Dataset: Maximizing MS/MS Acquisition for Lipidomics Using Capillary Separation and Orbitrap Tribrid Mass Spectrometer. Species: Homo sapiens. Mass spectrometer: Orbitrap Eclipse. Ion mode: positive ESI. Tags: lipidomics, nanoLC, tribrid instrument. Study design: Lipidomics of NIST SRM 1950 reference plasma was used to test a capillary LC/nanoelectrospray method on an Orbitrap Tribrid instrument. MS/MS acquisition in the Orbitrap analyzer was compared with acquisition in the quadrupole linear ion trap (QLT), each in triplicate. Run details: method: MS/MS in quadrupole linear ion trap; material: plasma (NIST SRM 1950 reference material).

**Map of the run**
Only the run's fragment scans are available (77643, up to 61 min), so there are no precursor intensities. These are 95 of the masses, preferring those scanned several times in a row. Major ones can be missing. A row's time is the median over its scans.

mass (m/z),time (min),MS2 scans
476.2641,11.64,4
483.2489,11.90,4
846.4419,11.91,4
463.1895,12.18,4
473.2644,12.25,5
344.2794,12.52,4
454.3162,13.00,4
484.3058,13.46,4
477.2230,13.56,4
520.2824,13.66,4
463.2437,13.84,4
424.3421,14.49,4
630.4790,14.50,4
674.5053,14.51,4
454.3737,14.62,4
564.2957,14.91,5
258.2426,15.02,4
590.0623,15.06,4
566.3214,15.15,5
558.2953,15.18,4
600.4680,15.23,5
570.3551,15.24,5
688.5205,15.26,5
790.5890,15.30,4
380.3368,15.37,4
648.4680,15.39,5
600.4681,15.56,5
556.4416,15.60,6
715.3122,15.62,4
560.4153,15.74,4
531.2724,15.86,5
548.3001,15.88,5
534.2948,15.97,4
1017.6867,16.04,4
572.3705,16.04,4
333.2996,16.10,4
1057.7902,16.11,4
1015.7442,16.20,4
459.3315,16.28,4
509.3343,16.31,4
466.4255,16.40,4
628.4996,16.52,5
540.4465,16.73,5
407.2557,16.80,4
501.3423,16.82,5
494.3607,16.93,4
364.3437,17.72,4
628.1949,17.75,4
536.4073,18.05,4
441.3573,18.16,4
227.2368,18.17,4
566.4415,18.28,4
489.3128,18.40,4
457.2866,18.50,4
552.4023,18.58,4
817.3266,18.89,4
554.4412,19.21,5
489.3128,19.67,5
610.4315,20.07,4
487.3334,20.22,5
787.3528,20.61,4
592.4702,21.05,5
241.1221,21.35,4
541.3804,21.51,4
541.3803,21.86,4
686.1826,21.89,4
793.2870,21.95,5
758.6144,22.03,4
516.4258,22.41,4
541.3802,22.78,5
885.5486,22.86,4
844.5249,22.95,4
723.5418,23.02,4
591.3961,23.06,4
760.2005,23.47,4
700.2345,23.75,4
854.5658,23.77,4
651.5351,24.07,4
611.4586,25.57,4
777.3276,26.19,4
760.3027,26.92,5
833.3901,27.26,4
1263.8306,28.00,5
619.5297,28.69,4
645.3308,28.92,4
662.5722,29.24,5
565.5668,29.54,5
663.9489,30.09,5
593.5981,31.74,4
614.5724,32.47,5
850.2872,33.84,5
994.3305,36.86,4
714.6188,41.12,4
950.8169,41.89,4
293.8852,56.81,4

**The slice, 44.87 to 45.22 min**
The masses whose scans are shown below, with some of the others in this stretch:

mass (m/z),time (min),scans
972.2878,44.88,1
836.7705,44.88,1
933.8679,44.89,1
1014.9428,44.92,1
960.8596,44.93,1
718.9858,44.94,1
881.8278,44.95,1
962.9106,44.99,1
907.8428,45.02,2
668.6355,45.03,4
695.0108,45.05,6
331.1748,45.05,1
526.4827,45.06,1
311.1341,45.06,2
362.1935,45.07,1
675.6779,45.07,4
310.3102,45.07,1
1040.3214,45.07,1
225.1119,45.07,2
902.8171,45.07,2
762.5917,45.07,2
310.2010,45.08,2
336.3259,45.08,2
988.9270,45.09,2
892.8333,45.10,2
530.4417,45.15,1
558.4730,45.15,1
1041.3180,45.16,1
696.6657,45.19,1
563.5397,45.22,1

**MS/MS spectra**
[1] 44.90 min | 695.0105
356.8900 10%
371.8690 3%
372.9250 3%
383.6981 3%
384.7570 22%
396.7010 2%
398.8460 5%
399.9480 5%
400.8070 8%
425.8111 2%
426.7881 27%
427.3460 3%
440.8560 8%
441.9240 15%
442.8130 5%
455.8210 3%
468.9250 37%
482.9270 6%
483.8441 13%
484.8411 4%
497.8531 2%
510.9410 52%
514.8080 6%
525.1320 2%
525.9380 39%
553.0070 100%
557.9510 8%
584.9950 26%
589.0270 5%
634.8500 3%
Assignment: Likely inorganic or metal-containing ion. (p = 0.65)

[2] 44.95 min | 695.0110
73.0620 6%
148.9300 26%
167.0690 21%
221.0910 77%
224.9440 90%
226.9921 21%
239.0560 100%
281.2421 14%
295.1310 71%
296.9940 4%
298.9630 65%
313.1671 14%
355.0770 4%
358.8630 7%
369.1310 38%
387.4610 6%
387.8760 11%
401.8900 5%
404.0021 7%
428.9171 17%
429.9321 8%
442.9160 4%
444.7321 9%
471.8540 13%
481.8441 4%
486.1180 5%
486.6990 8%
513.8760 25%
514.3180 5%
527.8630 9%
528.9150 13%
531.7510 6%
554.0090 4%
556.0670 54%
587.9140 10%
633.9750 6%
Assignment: Likely inorganic or metal-containing ion. A better scan would help confirm this. (p = 0.77)

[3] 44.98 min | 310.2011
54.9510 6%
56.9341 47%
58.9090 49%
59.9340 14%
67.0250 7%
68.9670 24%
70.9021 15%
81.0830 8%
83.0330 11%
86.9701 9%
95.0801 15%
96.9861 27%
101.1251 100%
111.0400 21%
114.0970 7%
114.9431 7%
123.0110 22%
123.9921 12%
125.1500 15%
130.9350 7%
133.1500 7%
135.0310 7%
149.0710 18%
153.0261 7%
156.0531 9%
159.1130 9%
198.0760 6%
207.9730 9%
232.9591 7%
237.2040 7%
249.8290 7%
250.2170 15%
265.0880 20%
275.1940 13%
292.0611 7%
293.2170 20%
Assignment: Ion formula probably C17H28NO4+. Some main peaks are unassigned, so the spectrum may be mixed.

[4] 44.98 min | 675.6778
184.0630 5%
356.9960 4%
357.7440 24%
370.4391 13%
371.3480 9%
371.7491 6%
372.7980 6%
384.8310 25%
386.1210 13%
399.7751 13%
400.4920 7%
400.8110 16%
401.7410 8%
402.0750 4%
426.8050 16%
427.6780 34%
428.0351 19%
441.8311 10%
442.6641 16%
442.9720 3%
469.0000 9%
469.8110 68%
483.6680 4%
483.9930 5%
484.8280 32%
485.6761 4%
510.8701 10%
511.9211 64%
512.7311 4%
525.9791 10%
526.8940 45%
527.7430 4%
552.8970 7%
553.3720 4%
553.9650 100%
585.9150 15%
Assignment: Likely inorganic or metal-containing ion. (p = 0.65)

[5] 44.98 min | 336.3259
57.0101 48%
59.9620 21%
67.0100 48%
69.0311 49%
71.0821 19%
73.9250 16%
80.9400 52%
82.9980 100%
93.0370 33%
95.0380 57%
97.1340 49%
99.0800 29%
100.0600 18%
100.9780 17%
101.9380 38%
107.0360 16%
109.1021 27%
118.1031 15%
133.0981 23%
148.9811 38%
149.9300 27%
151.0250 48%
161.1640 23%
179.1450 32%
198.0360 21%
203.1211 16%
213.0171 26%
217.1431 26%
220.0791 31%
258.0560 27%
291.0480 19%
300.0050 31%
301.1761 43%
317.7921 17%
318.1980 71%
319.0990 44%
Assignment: No formula scored well. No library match.

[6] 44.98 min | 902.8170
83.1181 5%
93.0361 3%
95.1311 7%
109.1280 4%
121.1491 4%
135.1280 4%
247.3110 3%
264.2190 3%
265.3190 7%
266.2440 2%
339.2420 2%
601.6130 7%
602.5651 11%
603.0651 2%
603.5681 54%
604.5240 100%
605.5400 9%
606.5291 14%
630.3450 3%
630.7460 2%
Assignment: Ion formula probably C57H108NO6+.

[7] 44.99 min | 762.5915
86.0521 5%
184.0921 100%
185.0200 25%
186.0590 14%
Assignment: Ion formula probably C42H83NO8P+. The selected precursor is its M+2 isotope peak.

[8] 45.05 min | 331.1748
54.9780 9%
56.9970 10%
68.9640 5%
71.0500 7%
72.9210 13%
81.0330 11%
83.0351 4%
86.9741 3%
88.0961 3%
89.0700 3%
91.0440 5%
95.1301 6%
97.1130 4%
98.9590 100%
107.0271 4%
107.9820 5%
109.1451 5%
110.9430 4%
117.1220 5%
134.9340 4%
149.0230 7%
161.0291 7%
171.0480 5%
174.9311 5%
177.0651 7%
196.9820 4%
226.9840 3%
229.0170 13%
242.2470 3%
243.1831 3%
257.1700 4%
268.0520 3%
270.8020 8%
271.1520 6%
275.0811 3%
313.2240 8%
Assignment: No formula scored well. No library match.

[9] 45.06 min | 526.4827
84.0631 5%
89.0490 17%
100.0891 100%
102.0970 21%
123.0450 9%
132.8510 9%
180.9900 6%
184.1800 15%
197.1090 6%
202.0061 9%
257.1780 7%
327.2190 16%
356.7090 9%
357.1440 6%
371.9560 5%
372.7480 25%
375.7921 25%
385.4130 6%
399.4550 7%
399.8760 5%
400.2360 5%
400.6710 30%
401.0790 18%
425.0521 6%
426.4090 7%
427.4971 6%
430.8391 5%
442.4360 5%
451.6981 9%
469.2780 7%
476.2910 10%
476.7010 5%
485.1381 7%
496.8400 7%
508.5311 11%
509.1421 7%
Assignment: Ion formula probably C32H64NO4+.

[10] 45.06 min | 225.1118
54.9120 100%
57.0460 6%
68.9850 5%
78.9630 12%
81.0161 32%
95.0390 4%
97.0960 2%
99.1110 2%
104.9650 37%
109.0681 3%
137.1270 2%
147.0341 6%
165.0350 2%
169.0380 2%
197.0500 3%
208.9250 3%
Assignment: Ion formula C12H17O4+; adduct and structure open. A better scan would help confirm this. Some main peaks are unassigned, so the spectrum may be mixed.

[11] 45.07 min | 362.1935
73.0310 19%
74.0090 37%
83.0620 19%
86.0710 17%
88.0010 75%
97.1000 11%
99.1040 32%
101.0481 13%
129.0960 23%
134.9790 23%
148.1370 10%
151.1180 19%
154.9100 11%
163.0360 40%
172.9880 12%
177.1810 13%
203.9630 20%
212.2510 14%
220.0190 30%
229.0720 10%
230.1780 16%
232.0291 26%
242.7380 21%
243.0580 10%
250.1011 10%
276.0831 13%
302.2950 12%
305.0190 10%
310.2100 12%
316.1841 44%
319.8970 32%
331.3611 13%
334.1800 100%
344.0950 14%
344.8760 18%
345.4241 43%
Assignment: Ion formula probably C18H29NNaO5+. This ion alone may not settle the call.

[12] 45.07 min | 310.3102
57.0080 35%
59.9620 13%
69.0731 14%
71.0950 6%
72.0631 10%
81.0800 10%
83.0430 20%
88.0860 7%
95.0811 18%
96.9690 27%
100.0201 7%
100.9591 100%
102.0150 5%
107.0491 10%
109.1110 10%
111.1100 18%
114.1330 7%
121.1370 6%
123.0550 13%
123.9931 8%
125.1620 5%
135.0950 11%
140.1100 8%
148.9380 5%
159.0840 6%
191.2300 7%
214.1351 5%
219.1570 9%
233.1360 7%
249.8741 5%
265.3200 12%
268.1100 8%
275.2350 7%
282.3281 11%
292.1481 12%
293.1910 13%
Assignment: No formula scored well. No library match.

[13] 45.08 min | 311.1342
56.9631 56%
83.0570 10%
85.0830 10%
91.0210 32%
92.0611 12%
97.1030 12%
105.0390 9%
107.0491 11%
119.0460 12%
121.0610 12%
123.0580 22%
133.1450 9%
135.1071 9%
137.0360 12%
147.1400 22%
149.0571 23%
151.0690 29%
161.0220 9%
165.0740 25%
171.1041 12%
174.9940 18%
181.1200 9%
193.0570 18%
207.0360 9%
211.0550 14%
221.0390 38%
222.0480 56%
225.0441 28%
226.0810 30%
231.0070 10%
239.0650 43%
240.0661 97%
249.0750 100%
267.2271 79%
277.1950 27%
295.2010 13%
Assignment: Likely siloxane background ion. A better scan would help confirm this. (p = 0.93)

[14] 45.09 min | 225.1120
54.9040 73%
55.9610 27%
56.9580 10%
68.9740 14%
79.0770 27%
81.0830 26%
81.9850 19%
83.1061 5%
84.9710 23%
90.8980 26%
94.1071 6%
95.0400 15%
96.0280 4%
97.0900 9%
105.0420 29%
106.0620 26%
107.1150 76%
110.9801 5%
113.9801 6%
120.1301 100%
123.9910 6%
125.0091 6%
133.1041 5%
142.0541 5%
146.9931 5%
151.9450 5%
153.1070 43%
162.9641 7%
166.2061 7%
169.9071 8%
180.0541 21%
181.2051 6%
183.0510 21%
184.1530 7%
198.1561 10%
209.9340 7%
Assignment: Ion formula C12H17O4+; adduct and structure open. A better scan would help confirm this. Some main peaks are unassigned, so the spectrum may be mixed.

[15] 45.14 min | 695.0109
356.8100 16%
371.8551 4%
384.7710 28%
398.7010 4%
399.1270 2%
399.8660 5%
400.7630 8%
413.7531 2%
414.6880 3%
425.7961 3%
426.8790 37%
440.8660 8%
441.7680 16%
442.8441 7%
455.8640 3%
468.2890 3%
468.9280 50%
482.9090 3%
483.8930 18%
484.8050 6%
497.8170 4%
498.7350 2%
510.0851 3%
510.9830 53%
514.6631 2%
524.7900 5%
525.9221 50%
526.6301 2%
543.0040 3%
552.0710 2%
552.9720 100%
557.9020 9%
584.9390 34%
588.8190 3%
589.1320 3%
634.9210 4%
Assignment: Likely inorganic or metal-containing ion. (p = 0.65)

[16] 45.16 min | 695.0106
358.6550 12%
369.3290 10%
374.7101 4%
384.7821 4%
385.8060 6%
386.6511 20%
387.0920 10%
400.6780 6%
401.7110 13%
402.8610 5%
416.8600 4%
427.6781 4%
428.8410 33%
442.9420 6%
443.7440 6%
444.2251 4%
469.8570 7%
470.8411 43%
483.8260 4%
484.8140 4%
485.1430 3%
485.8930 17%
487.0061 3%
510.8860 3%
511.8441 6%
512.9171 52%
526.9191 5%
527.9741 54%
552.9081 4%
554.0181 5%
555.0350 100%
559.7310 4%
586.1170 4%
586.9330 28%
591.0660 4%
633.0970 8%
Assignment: Likely inorganic or metal-containing ion. (p = 0.65)

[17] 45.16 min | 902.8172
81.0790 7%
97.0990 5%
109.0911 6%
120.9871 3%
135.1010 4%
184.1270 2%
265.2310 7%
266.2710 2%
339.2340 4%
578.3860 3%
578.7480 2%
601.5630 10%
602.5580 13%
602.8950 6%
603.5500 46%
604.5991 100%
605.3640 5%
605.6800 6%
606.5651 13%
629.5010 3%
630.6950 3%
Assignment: Ion formula C57H108NO6+; adduct and structure open. (p = 0.94).
Peaks:
604.5991 C40H78NO2+

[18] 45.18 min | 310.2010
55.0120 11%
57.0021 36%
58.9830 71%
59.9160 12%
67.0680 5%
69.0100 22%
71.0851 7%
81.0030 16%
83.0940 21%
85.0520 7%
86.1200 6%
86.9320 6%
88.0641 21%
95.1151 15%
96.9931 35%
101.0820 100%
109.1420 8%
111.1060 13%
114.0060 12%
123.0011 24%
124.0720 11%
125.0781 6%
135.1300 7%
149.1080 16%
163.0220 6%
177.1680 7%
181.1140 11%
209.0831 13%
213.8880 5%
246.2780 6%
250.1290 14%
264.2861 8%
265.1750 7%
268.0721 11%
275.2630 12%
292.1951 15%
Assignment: No formula scored well. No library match.

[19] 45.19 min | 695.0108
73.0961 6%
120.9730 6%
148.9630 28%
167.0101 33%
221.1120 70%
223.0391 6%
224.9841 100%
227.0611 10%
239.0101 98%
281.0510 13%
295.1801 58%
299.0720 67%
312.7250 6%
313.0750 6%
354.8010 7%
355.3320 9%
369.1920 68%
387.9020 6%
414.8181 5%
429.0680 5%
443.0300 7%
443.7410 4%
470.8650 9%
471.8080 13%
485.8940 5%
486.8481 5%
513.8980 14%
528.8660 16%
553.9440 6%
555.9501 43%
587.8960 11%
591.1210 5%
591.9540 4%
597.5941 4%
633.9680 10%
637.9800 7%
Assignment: Likely inorganic or metal-containing ion. A better scan would help confirm this. (p = 0.78)

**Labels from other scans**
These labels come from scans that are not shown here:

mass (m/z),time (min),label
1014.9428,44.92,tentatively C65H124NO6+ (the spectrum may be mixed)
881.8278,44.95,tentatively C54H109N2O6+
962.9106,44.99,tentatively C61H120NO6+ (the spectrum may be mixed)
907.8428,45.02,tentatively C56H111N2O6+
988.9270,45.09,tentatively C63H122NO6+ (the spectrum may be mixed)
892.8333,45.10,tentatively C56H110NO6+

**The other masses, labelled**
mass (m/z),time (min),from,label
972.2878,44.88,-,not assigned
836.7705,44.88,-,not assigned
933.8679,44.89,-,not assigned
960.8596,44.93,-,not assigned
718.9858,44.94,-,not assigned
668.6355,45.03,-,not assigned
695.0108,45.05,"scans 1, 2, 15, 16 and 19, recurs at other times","probably an inorganic or metal-containing ion (perhaps background, or a peak's tail)"
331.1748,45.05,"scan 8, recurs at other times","not assigned (perhaps background, or a peak's tail)"
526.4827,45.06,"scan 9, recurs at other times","tentatively C32H64NO4+ (perhaps background, or a peak's tail)"
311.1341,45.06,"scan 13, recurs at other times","probably a siloxane background ion (perhaps background, or a peak's tail)"
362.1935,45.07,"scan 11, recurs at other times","tentatively C18H29NNaO5+ (perhaps background, or a peak's tail)"
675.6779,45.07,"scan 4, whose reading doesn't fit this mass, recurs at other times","not assigned (perhaps background, or a peak's tail)"
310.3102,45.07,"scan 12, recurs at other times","not assigned (perhaps background, or a peak's tail)"
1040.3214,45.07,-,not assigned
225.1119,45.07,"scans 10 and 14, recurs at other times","probably C12H17O4+ (the spectrum may be mixed) (perhaps background, or a peak's tail)"
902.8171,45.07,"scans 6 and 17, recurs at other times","tentatively C57H108NO6+ (perhaps background, or a peak's tail)"
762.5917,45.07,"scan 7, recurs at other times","perhaps an isotope peak of C42H83NO8P+ (perhaps background, or a peak's tail)"
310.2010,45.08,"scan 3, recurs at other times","tentatively C17H28NO4+ (the spectrum may be mixed) (perhaps background, or a peak's tail)"
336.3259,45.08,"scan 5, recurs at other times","not assigned (perhaps background, or a peak's tail)"
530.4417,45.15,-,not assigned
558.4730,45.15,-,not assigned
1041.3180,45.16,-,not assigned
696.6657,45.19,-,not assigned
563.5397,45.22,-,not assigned